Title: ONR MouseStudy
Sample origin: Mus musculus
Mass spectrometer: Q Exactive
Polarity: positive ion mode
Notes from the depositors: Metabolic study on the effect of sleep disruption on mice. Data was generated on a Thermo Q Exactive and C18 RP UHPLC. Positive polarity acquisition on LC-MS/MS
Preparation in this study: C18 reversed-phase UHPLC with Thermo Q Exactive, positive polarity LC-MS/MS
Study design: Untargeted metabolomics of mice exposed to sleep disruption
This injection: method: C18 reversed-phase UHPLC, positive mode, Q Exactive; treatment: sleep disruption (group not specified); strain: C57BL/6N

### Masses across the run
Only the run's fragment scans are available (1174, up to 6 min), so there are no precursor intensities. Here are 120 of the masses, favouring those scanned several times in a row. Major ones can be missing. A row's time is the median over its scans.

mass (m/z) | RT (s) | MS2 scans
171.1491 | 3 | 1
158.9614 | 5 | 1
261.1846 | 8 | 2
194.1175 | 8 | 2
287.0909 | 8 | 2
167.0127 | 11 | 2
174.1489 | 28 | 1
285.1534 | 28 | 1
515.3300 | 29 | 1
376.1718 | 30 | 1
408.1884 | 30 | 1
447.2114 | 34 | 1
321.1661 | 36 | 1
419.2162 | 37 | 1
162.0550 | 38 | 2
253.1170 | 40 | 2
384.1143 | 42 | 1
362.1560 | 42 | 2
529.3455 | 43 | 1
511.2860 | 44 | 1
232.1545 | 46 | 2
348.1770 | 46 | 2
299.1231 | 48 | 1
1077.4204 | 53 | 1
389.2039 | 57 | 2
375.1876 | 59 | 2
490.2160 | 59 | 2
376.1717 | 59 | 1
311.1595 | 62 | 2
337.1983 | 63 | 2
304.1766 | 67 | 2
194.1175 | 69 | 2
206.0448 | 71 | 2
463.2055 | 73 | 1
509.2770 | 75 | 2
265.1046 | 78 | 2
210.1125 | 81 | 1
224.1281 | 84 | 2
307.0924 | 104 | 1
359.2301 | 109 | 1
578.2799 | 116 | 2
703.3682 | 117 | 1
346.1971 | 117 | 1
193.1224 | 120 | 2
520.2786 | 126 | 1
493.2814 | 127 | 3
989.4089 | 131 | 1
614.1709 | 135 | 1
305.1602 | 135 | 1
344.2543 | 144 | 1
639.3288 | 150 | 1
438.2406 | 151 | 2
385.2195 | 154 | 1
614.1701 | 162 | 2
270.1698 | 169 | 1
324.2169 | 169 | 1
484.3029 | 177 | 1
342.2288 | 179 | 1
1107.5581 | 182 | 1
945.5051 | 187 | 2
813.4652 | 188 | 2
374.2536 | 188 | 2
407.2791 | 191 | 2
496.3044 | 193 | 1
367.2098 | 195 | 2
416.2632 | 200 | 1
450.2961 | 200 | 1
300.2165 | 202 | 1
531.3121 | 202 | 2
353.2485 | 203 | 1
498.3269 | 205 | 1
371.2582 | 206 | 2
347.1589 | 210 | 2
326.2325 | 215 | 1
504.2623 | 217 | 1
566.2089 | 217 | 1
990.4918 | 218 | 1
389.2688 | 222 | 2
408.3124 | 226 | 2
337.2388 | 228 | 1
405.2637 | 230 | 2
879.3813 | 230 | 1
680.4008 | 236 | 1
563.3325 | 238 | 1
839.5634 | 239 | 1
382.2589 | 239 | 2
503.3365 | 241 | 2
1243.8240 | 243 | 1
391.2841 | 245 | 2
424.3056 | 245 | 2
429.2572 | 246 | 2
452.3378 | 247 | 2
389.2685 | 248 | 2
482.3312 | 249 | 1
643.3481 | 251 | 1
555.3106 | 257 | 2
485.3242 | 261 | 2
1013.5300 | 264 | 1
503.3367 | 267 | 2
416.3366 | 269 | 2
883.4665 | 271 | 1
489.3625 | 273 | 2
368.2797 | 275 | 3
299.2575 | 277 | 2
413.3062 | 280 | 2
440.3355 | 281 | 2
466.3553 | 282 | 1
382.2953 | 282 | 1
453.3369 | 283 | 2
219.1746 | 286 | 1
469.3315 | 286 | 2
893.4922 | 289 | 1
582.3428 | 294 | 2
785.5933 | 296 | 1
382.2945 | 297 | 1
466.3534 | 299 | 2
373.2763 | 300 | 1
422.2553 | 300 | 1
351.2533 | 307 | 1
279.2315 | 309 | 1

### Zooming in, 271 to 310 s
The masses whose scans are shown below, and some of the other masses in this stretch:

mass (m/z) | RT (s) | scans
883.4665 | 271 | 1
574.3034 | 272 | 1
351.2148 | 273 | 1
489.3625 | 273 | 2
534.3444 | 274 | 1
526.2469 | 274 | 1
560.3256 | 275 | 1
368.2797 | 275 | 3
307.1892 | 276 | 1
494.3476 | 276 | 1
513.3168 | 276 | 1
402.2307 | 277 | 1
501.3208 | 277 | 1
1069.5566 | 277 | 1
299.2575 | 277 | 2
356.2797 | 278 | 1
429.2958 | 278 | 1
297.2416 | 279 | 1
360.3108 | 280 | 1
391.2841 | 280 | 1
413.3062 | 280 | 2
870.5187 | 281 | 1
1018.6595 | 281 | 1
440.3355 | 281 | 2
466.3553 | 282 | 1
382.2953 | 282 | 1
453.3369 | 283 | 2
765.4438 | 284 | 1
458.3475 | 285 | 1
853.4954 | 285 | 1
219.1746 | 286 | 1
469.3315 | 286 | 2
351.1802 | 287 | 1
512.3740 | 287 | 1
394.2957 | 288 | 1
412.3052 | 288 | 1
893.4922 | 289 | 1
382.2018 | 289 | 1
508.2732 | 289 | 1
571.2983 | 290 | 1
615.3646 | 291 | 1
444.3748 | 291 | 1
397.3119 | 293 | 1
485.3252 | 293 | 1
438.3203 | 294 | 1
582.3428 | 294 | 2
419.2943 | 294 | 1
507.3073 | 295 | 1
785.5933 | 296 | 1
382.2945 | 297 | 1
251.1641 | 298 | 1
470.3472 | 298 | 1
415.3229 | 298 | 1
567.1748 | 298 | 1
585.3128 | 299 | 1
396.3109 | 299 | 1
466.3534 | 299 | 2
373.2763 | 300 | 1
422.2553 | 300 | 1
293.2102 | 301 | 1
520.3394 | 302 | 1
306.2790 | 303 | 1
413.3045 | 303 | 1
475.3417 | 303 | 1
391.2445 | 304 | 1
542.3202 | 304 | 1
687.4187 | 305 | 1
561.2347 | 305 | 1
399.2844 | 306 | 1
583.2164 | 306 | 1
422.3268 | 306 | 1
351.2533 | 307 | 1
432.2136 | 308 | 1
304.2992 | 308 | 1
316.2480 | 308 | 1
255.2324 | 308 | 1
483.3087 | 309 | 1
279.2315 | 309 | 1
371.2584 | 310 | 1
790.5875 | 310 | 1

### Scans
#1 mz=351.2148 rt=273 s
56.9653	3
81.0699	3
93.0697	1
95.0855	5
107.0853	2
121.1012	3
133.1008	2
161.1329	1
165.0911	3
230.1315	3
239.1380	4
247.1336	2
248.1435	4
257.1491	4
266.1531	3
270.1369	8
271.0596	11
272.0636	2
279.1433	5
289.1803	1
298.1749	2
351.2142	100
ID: Ion formula C20H31O5+; adduct and structure open. This scan alone may not settle the call.

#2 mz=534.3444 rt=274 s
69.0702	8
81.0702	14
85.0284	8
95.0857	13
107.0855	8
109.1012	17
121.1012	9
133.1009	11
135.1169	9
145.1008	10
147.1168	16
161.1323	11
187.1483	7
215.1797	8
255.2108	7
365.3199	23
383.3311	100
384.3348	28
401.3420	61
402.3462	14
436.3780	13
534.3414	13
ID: Ion formula C27H52NO7S+; adduct and structure open. This scan alone may not settle the call.

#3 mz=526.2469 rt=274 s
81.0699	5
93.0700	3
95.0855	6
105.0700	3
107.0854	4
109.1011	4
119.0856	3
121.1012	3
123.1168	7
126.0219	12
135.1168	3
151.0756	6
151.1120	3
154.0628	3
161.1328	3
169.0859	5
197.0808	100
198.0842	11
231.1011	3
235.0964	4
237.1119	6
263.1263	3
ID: Ion formula probably C26H40NO8S+. This scan alone may not settle the call.
Peak assignments:
- 81.0699 C6H9+
- 95.0855 C7H11+
- 107.0854 C8H11+
- 123.1168 C9H15+
- 126.0219 C2H8NO3S+
- 151.0756 C9H11O2+
- 169.0859 C9H13O3+
- 197.0808 C10H13O4+
- 237.1119 C13H17O4+
Ranked candidates for C26H39NO8S [M+H]+:
- COc1c(O)c(C)c(CC=C(C)CCC=C(C)CCC=C(C)C(=O)NCCS(=O)(=O)O)c(O)c1OC (in silico): 0.10
- none of these: 0.90

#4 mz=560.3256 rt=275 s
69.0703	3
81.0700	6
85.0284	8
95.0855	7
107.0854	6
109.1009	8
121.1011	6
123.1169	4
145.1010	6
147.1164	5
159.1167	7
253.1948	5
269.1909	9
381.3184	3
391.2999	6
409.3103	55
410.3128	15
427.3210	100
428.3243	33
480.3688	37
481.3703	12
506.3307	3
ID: Ion formula probably C28H50NO8S+.

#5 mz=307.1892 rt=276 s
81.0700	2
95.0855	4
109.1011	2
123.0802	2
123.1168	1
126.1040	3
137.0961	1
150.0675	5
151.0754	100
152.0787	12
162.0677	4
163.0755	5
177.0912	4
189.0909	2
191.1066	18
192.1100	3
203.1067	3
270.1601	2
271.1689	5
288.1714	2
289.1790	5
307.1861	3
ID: Likely formula C18H26O4 ([M+H]+, ion C18H27O4+).
Peak assignments:
- 151.0754 C9H11O2+
- 163.0755 C10H11O2+
- 177.0912 C11H13O2+
- 191.1066 C12H15O2+
- 271.1689 C18H23O2+ (2 H2O lost)
- 289.1790 C18H25O3+ (H2O lost)
Ranked candidates for C18H26O4 [M+H]+:
- 5'-Carboxy-gamma-chromanol, Cc1c(O)cc2c(c1C)OC(C)(CCCC(C)C(=O)O)CC2: 0.48
- none of these: 0.52

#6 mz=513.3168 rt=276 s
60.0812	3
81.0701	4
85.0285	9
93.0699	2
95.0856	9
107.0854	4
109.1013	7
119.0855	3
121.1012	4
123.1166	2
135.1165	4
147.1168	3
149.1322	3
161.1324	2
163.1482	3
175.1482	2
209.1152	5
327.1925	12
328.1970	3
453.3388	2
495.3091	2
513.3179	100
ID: Likely formula C29H46O6 ([M+Na]+, ion C29H46NaO6+).
Peak assignments:
- 81.0701 C6H9+
- 85.0285 C4H5O2+
- 93.0699 C7H9+
- 95.0856 C7H11+
- 107.0854 C8H11+
- 109.1013 C8H13+
- 119.0855 C9H11+
- 123.1166 C9H15+
- 135.1165 C10H15+
- 147.1168 C11H15+
- 149.1322 C11H17+
- 161.1324 C12H17+
- 163.1482 C12H19+
- 175.1482 C13H19+
- 209.1152 C10H18NaO3+
- 327.1925 C19H28NaO3+
- 495.3091 C29H44NaO5+ (H2O lost)
- 513.3179 C29H46NaO6+ (precursor)
Ranked candidates for C29H46O6 [M+Na]+:
- C=C(C)C(CC(O)C(C)(O)C1CCC2C3=CC(=O)C4CC(O)C(O)CC4(C)C3CCC21C)C(C)O: 0.11
- none of these: 0.89

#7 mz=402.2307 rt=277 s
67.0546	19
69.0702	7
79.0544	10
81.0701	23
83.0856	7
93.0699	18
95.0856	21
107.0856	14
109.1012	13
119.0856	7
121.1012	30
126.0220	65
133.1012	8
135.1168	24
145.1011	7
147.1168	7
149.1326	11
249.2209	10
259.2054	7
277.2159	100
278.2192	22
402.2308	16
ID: A weak lead: FA 18:3;O amide of taurine, C20H35NO5S, [M+H]+.
Peak assignments:
- 67.0546 C5H7+
- 69.0702 C5H9+
- 79.0544 C6H7+
- 81.0701 C6H9+
- 83.0856 C6H11+
- 93.0699 C7H9+
- 95.0856 C7H11+
- 107.0856 C8H11+
- 109.1012 C8H13+
- 119.0856 C9H11+
- 126.0220 C2H8NO3S+
- 133.1012 C10H13+
- 135.1168 C10H15+
- 145.1011 C11H13+
- 147.1168 C11H15+
- 149.1326 C11H17+
- 249.2209 C17H29O+
- 259.2054 C18H27O+
- 277.2159 C18H29O2+
- 402.2308 C20H36NO5S+ (precursor)

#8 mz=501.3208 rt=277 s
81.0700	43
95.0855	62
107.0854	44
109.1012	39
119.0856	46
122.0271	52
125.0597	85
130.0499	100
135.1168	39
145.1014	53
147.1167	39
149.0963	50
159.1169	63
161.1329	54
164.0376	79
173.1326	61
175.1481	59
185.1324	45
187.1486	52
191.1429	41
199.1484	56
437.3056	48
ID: Ion formula C30H45O6+; adduct and structure open.
Peak assignments:
- 81.0700 C6H9+
- 95.0855 C7H11+
- 107.0854 C8H11+
- 109.1012 C8H13+
- 119.0856 C9H11+
- 125.0597 C7H9O2+
- 135.1168 C10H15+
- 145.1014 C11H13+
- 147.1167 C11H15+
- 149.0963 C10H13O+
- 159.1169 C12H15+
- 161.1329 C12H17+
- 173.1326 C13H17+
- 175.1481 C13H19+
- 185.1324 C14H17+
- 187.1486 C14H19+
- 191.1429 C13H19O+
- 199.1484 C15H19+
- 437.3056 C29H41O3+ (CH2O2 + H2O lost)

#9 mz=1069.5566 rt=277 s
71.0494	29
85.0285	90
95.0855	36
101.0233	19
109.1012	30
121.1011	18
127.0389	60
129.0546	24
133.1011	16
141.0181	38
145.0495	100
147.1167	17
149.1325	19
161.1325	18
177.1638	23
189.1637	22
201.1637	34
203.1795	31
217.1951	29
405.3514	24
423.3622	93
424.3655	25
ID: Likely Soyasaponin bg, CC1=C(O)C(=O)CC(OC2CC(C)(C)CC3C4=CCC5C6(C)CCC(OC7OC(C(=O)O)C(O)C(O)C7OC7OC(CO)C(O)C(O)C7OC7OC(C)C(O)C(O)C7O)C(C)(CO)C6CCC5(C)C4(C)CCC23C)O1 or a close isomer (C54H84O21, [M+H]+).
Peak assignments:
- 71.0494 C4H7O+
- 85.0285 C4H5O2+
- 95.0855 C7H11+
- 101.0233 C4H5O3+
- 109.1012 C8H13+
- 127.0389 C6H7O3+
- 129.0546 C6H9O3+
- 133.1011 C10H13+
- 141.0181 C6H5O4+
- 145.0495 C6H9O4+
- 147.1167 C11H15+
- 149.1325 C11H17+
- 161.1325 C12H17+
- 177.1638 C13H21+
- 189.1637 C14H21+
- 201.1637 C15H21+
- 203.1795 C15H23+
- 217.1951 C16H25+
- 405.3514 C30H45+
- 423.3622 C30H47O+
Ranked candidates:
- Soyasaponin bg, CC1=C(O)C(=O)CC(OC2CC(C)(C)CC3C4=CCC5C6(C)CCC(OC7OC(C(=O)O)C(O)C(O)C7OC7OC(CO)C(O)C(O)C7OC7OC(C)C(O)C(O)C7O)C(C)(CO)C6CCC5(C)C4(C)CCC23C)O1 as [M+H]+: 0.21
- Primulic acid, CC1OC(OC2C(OC3CCC4(C)C(CCC5(C)C4CC=C4C6CC(C)(C)CCC6(CO)C(O)CC45C)C3(C)C)OC(C(=O)O)C(OC3OC(COC4OC(CO)C(O)C(O)C4O)C(O)C(O)C3O)C2O)C(O)C(O)C1O as [M+H-2H2O]+: 0.03
- none of these: 0.76

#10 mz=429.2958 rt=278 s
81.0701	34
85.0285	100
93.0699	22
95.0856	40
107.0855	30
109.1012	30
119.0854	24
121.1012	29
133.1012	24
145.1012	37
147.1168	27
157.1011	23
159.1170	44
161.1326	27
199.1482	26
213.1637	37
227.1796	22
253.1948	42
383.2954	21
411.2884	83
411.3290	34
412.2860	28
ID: By mass alone: 161.1326 C12H17+, 159.1170 C12H15+, 157.1011 C12H13+, 147.1168 C11H15+, 145.1012 C11H13+, 133.1012 C10H13+, 119.0854 C9H11+, 109.1012 C8H13+, 107.0855 C8H11+, 95.0856 C7H11+, 93.0699 C7H9+, 85.0285 C4H5O2+, 81.0701 C6H9+.

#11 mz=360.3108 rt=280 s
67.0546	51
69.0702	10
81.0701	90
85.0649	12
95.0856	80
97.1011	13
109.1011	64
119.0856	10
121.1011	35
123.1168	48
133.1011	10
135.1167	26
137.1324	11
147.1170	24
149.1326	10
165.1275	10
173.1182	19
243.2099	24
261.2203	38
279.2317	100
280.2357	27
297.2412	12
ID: Likely formula C20H38O4 ([M+NH4]+, ion C20H42NO4+).
Peak assignments:
- 67.0546 C5H7+
- 69.0702 C5H9+
- 81.0701 C6H9+
- 85.0649 C5H9O+
- 95.0856 C7H11+
- 97.1011 C7H13+
- 109.1011 C8H13+
- 119.0856 C9H11+
- 123.1168 C9H15+
- 133.1011 C10H13+
- 135.1167 C10H15+
- 137.1324 C10H17+
- 147.1170 C11H15+
- 149.1326 C11H17+
- 165.1275 C11H17O+
- 173.1182 C9H17O3+
- 243.2099 C18H27+
- 261.2203 C18H29O+
- 279.2317 C18H31O2+
- 297.2412 C18H33O3+

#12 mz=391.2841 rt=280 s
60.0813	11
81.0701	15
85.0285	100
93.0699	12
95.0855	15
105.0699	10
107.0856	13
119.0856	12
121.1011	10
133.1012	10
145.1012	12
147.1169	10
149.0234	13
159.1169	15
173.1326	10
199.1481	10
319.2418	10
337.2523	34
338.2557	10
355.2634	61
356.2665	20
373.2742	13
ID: Ion formula C24H39O4+; adduct and structure open. Likely class: Steroids and steroid derivatives. This scan alone may not settle the call.
Peak assignments:
- 81.0701 C6H9+
- 85.0285 C4H5O2+
- 93.0699 C7H9+
- 95.0855 C7H11+
- 105.0699 C8H9+
- 107.0856 C8H11+
- 119.0856 C9H11+
- 133.1012 C10H13+
- 145.1012 C11H13+
- 147.1169 C11H15+
- 149.0234 C8H5O3+
- 159.1169 C12H15+
- 173.1326 C13H17+
- 199.1481 C15H19+
- 319.2418 C24H31+
- 337.2523 C24H33O+ (3 H2O lost)
- 355.2634 C24H35O2+ (2 H2O lost)
- 373.2742 C24H37O3+ (H2O lost)

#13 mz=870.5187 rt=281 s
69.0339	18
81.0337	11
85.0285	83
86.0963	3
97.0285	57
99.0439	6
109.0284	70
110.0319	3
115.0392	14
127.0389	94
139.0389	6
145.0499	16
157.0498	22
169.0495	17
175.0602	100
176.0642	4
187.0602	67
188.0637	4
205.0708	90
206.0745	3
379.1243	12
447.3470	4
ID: Likely formula C45H72O15 ([M+NH4]+, ion C45H76NO15+). Likely class: Prenol lipids.
Peak assignments:
- 69.0339 C4H5O+
- 81.0337 C5H5O+
- 85.0285 C4H5O2+
- 97.0285 C5H5O2+
- 99.0439 C5H7O2+
- 109.0284 C6H5O2+
- 115.0392 C5H7O3+
- 127.0389 C6H7O3+
- 139.0389 C7H7O3+
- 145.0499 C6H9O4+
- 157.0498 C7H9O4+
- 169.0495 C8H9O4+
- 175.0602 C7H11O5+
- 187.0602 C8H11O5+
- 205.0708 C8H13O6+
- 379.1243 C15H23O11+

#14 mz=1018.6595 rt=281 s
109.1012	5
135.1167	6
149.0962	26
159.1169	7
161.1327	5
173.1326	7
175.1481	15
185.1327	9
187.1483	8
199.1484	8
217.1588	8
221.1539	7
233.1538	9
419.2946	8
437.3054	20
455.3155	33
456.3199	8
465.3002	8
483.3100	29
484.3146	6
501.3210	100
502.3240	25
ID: Ion formula probably C60H92NO12+. This ion alone may not settle the call.
Peak assignments:
- 109.1012 C8H13+
- 135.1167 C10H15+
- 149.0962 C10H13O+
- 159.1169 C12H15+
- 161.1327 C12H17+
- 173.1326 C13H17+
- 175.1481 C13H19+
- 185.1327 C14H17+
- 187.1483 C14H19+
- 199.1484 C15H19+
- 217.1588 C15H21O+
- 221.1539 C14H21O2+
- 233.1538 C15H21O2+
- 419.2946 C29H39O2+
- 437.3054 C29H41O3+
- 455.3155 C29H43O4+
- 465.3002 C30H41O4+
- 483.3100 C30H43O5+
- 501.3210 C30H45O6+

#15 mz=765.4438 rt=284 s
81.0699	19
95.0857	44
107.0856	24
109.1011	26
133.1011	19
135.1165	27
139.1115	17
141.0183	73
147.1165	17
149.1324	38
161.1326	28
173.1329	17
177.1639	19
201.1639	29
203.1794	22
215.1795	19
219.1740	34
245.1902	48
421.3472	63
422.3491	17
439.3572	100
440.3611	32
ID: [M+H]+ of C41H64O13; a weak lead is CC1(C)CC(=O)C2(C)CCC3(C)C(=CCC4C5(C)CCC(OC6OC(C(=O)O)C(O)C(O)C6OC6OCC(O)C(O)C6O)C(C)(CO)C5CCC43C)C2C1 or something close to it.
Peak assignments:
- 81.0699 C6H9+
- 95.0857 C7H11+
- 107.0856 C8H11+
- 109.1011 C8H13+
- 133.1011 C10H13+
- 135.1165 C10H15+
- 139.1115 C9H15O+
- 141.0183 C6H5O4+
- 147.1165 C11H15+
- 149.1324 C11H17+
- 161.1326 C12H17+
- 173.1329 C13H17+
- 177.1639 C13H21+
- 201.1639 C15H21+
- 203.1794 C15H23+
- 215.1795 C16H23+
- 219.1740 C15H23O+
- 245.1902 C17H25O+
- 421.3472 C30H45O+
- 439.3572 C30H47O2+

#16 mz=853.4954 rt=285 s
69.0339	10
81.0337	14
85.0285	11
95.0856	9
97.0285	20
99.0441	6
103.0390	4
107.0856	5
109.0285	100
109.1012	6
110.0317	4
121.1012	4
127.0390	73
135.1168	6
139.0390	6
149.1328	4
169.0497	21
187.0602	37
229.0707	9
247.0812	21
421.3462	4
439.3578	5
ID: Elutes with scan 13, and together they fit one molecule, C45H72O15, as [M+NH4]+ there and [M+H]+ here. That would make the ion C45H73O15+.
Peak assignments:
- 69.0339 C4H5O+
- 81.0337 C5H5O+
- 85.0285 C4H5O2+
- 95.0856 C7H11+
- 97.0285 C5H5O2+
- 99.0441 C5H7O2+
- 103.0390 C4H7O3+
- 107.0856 C8H11+
- 109.0285 C6H5O2+
- 109.1012 C8H13+
- 127.0390 C6H7O3+
- 135.1168 C10H15+
- 139.0390 C7H7O3+
- 149.1328 C11H17+
- 169.0497 C8H9O4+
- 187.0602 C8H11O5+
- 229.0707 C10H13O6+
- 247.0812 C10H15O7+
- 421.3462 C30H45O+
- 439.3578 C30H47O2+

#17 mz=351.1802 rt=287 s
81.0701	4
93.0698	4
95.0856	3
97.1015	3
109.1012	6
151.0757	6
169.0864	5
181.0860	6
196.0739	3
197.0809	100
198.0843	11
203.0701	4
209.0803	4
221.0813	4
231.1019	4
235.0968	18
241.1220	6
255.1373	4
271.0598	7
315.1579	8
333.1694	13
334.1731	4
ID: Likely formula C19H26O6 ([M+H]+, ion C19H27O6+).
Peak assignments:
- 109.1012 C8H13+
- 151.0757 C9H11O2+
- 169.0864 C9H13O3+
- 181.0860 C10H13O3+
- 197.0809 C10H13O4+
- 235.0968 C13H15O4+
- 241.1220 C16H17O2+
- 315.1579 C19H23O4+ (2 H2O lost)
- 333.1694 C19H25O5+ (H2O lost)

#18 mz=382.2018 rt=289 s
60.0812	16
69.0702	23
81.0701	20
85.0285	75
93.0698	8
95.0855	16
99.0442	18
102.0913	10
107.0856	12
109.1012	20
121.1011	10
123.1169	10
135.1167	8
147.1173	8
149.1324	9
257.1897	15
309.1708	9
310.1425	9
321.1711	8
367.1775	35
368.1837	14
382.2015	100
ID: Ranked ion formulas (unconfirmed): C23H28NO4+ 0.84. Under C23H28NO4+: assigned ions: 310.1425 C19H20NO3+, 257.1897 C18H25O+, 149.1324 C11H17+, 147.1173 C11H15+, 135.1167 C10H15+, 123.1169 C9H15+, 109.1012 C8H13+, 107.0856 C8H11+, 102.0913 C5H12NO+, 99.0442 C5H7O2+, 95.0855 C7H11+, 93.0698 C7H9+, 85.0285 C4H5O2+, 81.0701 C6H9+, 69.0702 C5H9+, 60.0812 C3H10N+.

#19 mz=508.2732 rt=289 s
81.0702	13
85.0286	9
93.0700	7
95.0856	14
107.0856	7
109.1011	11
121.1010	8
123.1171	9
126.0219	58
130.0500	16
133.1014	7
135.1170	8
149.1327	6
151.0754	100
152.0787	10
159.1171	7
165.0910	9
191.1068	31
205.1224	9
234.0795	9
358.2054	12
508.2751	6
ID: Likely formula C27H41NO6S ([M+H]+, ion C27H42NO6S+). Likely class: Prenol lipids.
Peak assignments:
- 81.0702 C6H9+
- 85.0286 C4H5O2+
- 93.0700 C7H9+
- 95.0856 C7H11+
- 107.0856 C8H11+
- 109.1011 C8H13+
- 123.1171 C9H15+
- 126.0219 C2H8NO3S+
- 130.0500 C5H8NO3+
- 133.1014 C10H13+
- 135.1170 C10H15+
- 149.1327 C11H17+
- 151.0754 C9H11O2+
- 159.1171 C12H15+
- 165.0910 C10H13O2+
- 191.1068 C12H15O2+
- 205.1224 C13H17O2+
- 234.0795 C9H16NO4S+
- 358.2054 C18H32NO4S+
- 508.2751 C27H42NO6S+ (precursor)
Ranked candidates for C27H41NO6S [M+H]+:
- CC(=CCCC1(C)CCc2cc(O)c(C)c(C)c2O1)CCC=C(C)CCC(=O)NCCS(=O)(=O)O (in silico): 0.21
- none of these: 0.79

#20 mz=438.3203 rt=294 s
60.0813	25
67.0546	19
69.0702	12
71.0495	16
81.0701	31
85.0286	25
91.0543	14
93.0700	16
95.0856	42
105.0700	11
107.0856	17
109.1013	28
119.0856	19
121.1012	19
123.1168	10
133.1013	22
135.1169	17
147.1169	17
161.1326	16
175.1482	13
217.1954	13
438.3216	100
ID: Lipid: CAR 18:3;O (C25H43NO5, [M+H]+). Only the carbons, unsaturation and extra oxygens of the chain are known.
Peak assignments:
- 60.0813 C3H10N+
- 67.0546 C5H7+
- 69.0702 C5H9+
- 71.0495 C4H7O+
- 81.0701 C6H9+
- 85.0286 C4H5O2+
- 91.0543 C7H7+
- 93.0700 C7H9+
- 95.0856 C7H11+
- 105.0700 C8H9+
- 107.0856 C8H11+
- 109.1013 C8H13+
- 119.0856 C9H11+
- 123.1168 C9H15+
- 133.1013 C10H13+
- 135.1169 C10H15+
- 147.1169 C11H15+
- 161.1326 C12H17+
- 175.1482 C13H19+
- 217.1954 C16H25+
- 438.3216 C25H44NO5+ (precursor)

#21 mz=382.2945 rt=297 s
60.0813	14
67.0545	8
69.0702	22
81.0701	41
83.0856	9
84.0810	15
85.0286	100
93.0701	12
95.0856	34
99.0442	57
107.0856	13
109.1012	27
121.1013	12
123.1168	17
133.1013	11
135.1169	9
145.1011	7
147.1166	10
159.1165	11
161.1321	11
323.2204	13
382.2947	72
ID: Lipid: CAR 15:2 (C22H39NO4, [M+H]+). Double-bond position and branching are not determined.
Peak assignments:
- 60.0813 C3H10N+
- 67.0545 C5H7+
- 69.0702 C5H9+
- 81.0701 C6H9+
- 83.0856 C6H11+
- 84.0810 C5H10N+
- 85.0286 C4H5O2+
- 93.0701 C7H9+
- 95.0856 C7H11+
- 99.0442 C5H7O2+
- 107.0856 C8H11+
- 109.1012 C8H13+
- 123.1168 C9H15+
- 133.1013 C10H13+
- 135.1169 C10H15+
- 145.1011 C11H13+
- 147.1166 C11H15+
- 159.1165 C12H15+
- 161.1321 C12H17+
- 323.2204 C19H31O4+ (C3H9N lost)
- 382.2947 C22H40NO4+ (precursor)

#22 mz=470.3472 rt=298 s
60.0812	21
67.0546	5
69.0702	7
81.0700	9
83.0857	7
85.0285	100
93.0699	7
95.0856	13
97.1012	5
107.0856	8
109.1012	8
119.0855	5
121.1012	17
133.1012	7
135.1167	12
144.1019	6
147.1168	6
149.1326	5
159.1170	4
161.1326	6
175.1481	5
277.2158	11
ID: [M+H]+ of CAR 19:2;O2, C26H47NO6 (rule-based lipid annotation).
Peak assignments:
- 60.0812 C3H10N+
- 67.0546 C5H7+
- 69.0702 C5H9+
- 81.0700 C6H9+
- 83.0857 C6H11+
- 85.0285 C4H5O2+
- 93.0699 C7H9+
- 95.0856 C7H11+
- 97.1012 C7H13+
- 107.0856 C8H11+
- 109.1012 C8H13+
- 119.0855 C9H11+
- 133.1012 C10H13+
- 135.1167 C10H15+
- 144.1019 C7H14NO2+
- 147.1168 C11H15+
- 149.1326 C11H17+
- 159.1170 C12H15+
- 161.1326 C12H17+
- 175.1481 C13H19+
- 277.2158 C18H29O2+

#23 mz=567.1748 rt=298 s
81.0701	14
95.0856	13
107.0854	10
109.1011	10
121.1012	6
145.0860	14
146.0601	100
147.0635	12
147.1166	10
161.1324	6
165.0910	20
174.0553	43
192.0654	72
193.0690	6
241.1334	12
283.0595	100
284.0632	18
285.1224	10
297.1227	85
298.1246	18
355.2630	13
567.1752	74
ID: By mass alone: 161.1324 C12H17+, 147.1166 C11H15+, 109.1011 C8H13+, 107.0854 C8H11+, 95.0856 C7H11+, 81.0701 C6H9+.

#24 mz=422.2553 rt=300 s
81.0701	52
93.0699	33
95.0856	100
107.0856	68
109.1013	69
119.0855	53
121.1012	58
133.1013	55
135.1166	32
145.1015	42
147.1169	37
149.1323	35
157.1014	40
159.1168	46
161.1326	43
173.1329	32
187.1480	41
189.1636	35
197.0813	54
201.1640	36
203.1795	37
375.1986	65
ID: Ion formula probably C23H36NO6+. This spectrum alone may not be enough to confirm it.
Peak assignments:
- 81.0701 C6H9+
- 93.0699 C7H9+
- 95.0856 C7H11+
- 107.0856 C8H11+
- 109.1013 C8H13+
- 119.0855 C9H11+
- 133.1013 C10H13+
- 135.1166 C10H15+
- 145.1015 C11H13+
- 147.1169 C11H15+
- 149.1323 C11H17+
- 157.1014 C12H13+
- 159.1168 C12H15+
- 161.1326 C12H17+
- 173.1329 C13H17+
- 187.1480 C14H19+
- 189.1636 C14H21+
- 197.0813 C10H13O4+
- 201.1640 C15H21+
- 203.1795 C15H23+

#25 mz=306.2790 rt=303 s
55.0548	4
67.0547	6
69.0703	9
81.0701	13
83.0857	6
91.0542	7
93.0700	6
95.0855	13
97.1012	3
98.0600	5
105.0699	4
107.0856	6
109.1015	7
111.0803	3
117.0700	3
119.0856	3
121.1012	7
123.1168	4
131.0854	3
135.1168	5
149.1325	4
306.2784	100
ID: Ion formula probably C20H36NO+.
Peak assignments:
- 55.0548 C4H7+
- 67.0547 C5H7+
- 69.0703 C5H9+
- 81.0701 C6H9+
- 83.0857 C6H11+
- 91.0542 C7H7+
- 93.0700 C7H9+
- 95.0855 C7H11+
- 97.1012 C7H13+
- 98.0600 C5H8NO+
- 105.0699 C8H9+
- 107.0856 C8H11+
- 109.1015 C8H13+
- 111.0803 C7H11O+
- 117.0700 C9H9+
- 119.0856 C9H11+
- 123.1168 C9H15+
- 131.0854 C10H11+
- 135.1168 C10H15+
- 149.1325 C11H17+
- 306.2784 C20H36NO+ (precursor)

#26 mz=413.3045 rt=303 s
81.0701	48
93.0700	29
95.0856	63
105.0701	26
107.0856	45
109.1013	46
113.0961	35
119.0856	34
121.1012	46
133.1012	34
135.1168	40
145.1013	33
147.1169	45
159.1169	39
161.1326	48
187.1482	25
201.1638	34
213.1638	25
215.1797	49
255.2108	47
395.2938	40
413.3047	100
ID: Level 3: related to the [M+H-2H2O]+ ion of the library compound, CC(CCC(O)C(C)C(=O)O)C1CCC2C3C(O)CC4CC(O)CCC4(C)C3CCC12C, with -H2 (-2.0157 Da). Ion formula C27H41O3+. The formula is firmer than the structure.
Peak assignments:
- 93.0700 C7H9+
- 95.0856 C7H11+
- 105.0701 C8H9+
- 107.0856 C8H11+
- 109.1013 C8H13+
- 119.0856 C9H11+
- 133.1012 C10H13+
- 135.1168 C10H15+
- 145.1013 C11H13+
- 147.1169 C11H15+
- 159.1169 C12H15+
- 161.1326 C12H17+
- 187.1482 C14H19+
- 201.1638 C15H21+
- 213.1638 C16H21+
- 215.1797 C16H23+
- 255.2108 C19H27+
- 395.2938 C27H39O2+ (H2O lost)
- 413.3047 C27H41O3+ (precursor)

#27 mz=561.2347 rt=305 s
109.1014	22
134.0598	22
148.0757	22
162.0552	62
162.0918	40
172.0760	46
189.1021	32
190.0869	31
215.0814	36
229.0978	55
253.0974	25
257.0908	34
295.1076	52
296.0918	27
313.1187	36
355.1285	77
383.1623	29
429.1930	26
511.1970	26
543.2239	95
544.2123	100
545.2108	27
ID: Ion formula probably C30H33N4O7+.
Peak assignments:
- 109.1014 C8H13+
- 134.0598 C8H8NO+
- 148.0757 C9H10NO+
- 162.0552 C9H8NO2+
- 162.0918 C10H12NO+
- 172.0760 C11H10NO+
- 189.1021 C11H13N2O+
- 190.0869 C11H12NO2+
- 215.0814 C12H11N2O2+
- 229.0978 C13H13N2O2+
- 253.0974 C15H13N2O2+
- 257.0908 C14H13N2O3+
- 295.1076 C17H15N2O3+
- 296.0918 C17H14NO4+
- 313.1187 C17H17N2O4+
- 355.1285 C19H19N2O5+
- 429.1930 C25H25N4O3+
- 511.1970 C29H27N4O5+
- 543.2239 C30H31N4O6+ (H2O lost)

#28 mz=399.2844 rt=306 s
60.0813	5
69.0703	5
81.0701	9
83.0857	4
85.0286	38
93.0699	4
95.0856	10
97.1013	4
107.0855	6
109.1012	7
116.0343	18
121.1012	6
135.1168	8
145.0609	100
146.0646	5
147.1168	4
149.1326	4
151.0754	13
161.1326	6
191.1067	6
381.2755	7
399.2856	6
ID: Ion formula C21H39N2O5+; adduct and structure open. This ion alone may not settle the call.
Peak assignments:
- 60.0813 C3H10N+
- 69.0703 C5H9+
- 81.0701 C6H9+
- 83.0857 C6H11+
- 85.0286 C4H5O2+
- 95.0856 C7H11+
- 97.1013 C7H13+
- 107.0855 C8H11+
- 109.1012 C8H13+
- 116.0343 C4H6NO3+
- 135.1168 C10H15+
- 145.0609 C5H9N2O3+
- 147.1168 C11H15+
- 149.1326 C11H17+
- 151.0754 C9H11O2+
- 161.1326 C12H17+
- 191.1067 C12H15O2+
- 381.2755 C21H37N2O4+ (H2O lost)
- 399.2856 C21H39N2O5+ (precursor)

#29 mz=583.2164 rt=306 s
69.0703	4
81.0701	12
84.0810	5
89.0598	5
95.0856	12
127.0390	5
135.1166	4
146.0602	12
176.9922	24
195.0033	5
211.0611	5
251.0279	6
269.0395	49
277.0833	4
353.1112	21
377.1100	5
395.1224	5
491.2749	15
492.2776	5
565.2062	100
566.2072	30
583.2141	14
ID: Precursor loses H2O to 565.2062. By mass alone: 95.0856 C7H11+, 81.0701 C6H9+. Ranked ion formulas (unconfirmed): C29H37ClN2NaO7+ 0.49.

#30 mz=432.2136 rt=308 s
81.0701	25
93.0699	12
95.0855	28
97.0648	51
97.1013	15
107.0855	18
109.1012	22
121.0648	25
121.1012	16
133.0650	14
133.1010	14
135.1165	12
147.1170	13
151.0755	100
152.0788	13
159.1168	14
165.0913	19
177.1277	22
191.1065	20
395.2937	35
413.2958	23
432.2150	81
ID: Ion formula C25H31NNaO4+; adduct and structure open. This ion alone may not settle the call.
Peak assignments:
- 81.0701 C6H9+
- 93.0699 C7H9+
- 95.0855 C7H11+
- 97.0648 C6H9O+
- 97.1013 C7H13+
- 107.0855 C8H11+
- 109.1012 C8H13+
- 121.0648 C8H9O+
- 133.0650 C9H9O+
- 133.1010 C10H13+
- 135.1165 C10H15+
- 147.1170 C11H15+
- 151.0755 C9H11O2+
- 159.1168 C12H15+
- 165.0913 C10H13O2+
- 177.1277 C12H17O+
- 191.1065 C12H15O2+
- 432.2150 C25H31NNaO4+ (precursor)

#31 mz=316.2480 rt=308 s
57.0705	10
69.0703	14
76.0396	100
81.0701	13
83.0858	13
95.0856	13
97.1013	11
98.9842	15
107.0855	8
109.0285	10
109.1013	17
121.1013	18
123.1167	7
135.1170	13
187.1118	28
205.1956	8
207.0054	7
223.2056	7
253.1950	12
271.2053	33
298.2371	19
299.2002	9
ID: Ion formula C17H34NO4+; adduct and structure open. Likely class: Carboxylic acids and derivatives.
Peak assignments:
- 57.0705 C4H9+
- 69.0703 C5H9+
- 76.0396 C2H6NO2+
- 81.0701 C6H9+
- 83.0858 C6H11+
- 95.0856 C7H11+
- 97.1013 C7H13+
- 107.0855 C8H11+
- 109.0285 C6H5O2+
- 109.1013 C8H13+
- 123.1167 C9H15+
- 135.1170 C10H15+
- 205.1956 C15H25+
- 223.2056 C15H27O+ (C2H7NO3 lost)
- 298.2371 C17H32NO3+ (H2O lost)

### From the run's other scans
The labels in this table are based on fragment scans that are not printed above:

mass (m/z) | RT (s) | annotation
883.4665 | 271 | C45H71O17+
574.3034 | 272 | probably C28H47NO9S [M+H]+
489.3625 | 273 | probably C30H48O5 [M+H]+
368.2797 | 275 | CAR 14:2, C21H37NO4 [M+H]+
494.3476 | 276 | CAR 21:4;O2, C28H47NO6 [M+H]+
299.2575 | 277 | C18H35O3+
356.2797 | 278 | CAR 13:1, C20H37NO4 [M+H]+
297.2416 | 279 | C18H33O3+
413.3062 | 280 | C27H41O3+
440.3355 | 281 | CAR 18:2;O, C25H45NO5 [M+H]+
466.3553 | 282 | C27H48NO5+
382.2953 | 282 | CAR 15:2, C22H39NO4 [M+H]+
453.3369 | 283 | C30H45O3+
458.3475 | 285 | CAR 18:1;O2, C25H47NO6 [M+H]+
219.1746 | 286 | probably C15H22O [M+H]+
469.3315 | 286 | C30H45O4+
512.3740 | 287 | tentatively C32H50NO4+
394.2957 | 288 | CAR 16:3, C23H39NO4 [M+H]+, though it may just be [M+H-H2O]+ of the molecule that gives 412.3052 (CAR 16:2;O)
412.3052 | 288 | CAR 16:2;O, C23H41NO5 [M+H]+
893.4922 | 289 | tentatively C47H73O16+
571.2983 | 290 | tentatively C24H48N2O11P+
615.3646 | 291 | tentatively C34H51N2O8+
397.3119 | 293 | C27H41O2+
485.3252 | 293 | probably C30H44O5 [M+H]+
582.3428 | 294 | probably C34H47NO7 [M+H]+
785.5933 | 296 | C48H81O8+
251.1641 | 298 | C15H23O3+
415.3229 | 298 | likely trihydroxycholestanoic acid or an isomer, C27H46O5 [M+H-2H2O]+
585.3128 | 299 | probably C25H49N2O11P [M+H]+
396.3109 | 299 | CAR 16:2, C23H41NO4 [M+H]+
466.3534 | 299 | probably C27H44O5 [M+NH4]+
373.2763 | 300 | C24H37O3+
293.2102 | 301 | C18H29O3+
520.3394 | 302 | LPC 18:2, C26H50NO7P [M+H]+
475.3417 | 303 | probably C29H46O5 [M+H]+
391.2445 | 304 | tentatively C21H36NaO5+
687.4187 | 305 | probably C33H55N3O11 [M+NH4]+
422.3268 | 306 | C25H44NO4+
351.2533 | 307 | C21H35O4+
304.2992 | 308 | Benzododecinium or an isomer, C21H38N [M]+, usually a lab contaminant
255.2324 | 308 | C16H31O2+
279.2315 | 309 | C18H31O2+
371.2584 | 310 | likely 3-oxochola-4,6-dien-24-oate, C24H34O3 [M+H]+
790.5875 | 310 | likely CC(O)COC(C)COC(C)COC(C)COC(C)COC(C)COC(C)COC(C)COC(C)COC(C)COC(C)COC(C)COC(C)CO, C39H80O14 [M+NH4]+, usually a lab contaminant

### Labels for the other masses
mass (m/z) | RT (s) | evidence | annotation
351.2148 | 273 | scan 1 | probably C20H31O5+
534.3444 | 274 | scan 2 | probably C27H52NO7S+
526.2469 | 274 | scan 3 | tentatively C26H40NO8S+
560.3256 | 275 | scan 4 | tentatively C28H50NO8S+
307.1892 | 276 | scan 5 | probably C18H26O4 [M+H]+
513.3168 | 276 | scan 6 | probably C29H46O6 [M+Na]+
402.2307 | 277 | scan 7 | tentatively FA 18:3;O amide of taurine, C20H35NO5S [M+H]+
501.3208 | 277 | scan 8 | C30H45O6+
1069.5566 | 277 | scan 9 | likely Soyasaponin bg or an isomer, C54H84O21 [M+H]+
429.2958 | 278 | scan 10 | unassigned
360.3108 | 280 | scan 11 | probably C20H38O4 [M+NH4]+
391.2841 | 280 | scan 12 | probably C24H39O4+
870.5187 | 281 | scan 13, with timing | probably [M+NH4]+ of the molecule that gives 853.4954 (C45H72O15)
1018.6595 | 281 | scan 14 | tentatively C60H92NO12+
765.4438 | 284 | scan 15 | tentatively CC1(C)CC(=O)C2(C)CCC3(C)C(=CCC4C5(C)CCC(OC6OC(C(=O)O)C(O)C(O)C6OC6OCC(O)C(O)C6O)C(C)(CO)C5CCC43C)C2C1 or an isomer, C41H64O13 [M+H]+
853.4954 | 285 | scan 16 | probably C45H72O15 [M+H]+
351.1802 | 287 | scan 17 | probably C19H26O6 [M+H]+
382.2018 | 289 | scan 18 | unassigned
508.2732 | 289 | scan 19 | probably C27H41NO6S [M+H]+
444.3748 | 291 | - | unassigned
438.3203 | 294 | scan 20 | CAR 18:3;O, C25H43NO5 [M+H]+
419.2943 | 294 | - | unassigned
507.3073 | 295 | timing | probably [M+Na]+ of the molecule that gives 485.3252 (C30H44O5)
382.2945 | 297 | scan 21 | CAR 15:2, C22H39NO4 [M+H]+
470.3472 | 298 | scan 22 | CAR 19:2;O2, C26H47NO6 [M+H]+
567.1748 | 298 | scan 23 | unassigned
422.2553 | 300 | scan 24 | tentatively C23H36NO6+
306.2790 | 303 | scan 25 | tentatively C20H36NO+
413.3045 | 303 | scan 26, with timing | probably [M+H-2H2O]+ of the molecule that gives 466.3534 (C27H44O5)
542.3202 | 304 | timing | probably [M+Na]+ of the molecule that gives 520.3394 (LPC 18:2)
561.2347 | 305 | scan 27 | tentatively C30H33N4O7+
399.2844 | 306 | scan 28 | probably C21H39N2O5+
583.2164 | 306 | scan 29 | unassigned
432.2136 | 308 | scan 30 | probably C25H31NNaO4+
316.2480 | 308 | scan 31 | C17H34NO4+
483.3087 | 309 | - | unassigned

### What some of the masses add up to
- At 285 s, 2 masses probably come from one molecule, C45H72O15: 853.4954 [M+H]+ and 870.5187 [M+NH4]+.
- At 293 s, 2 masses probably come from one molecule, C30H44O5: 485.3252 [M+H]+ and 507.3073 [M+Na]+.
- At 299 s, 2 masses probably come from one molecule, C27H44O5: 466.3534 [M+NH4]+ and 413.3045 [M+H-2H2O]+.
- At 302 s, 2 masses probably come from one molecule, LPC 18:2 (C26H50NO7P): 520.3394 [M+H]+ and 542.3202 [M+Na]+.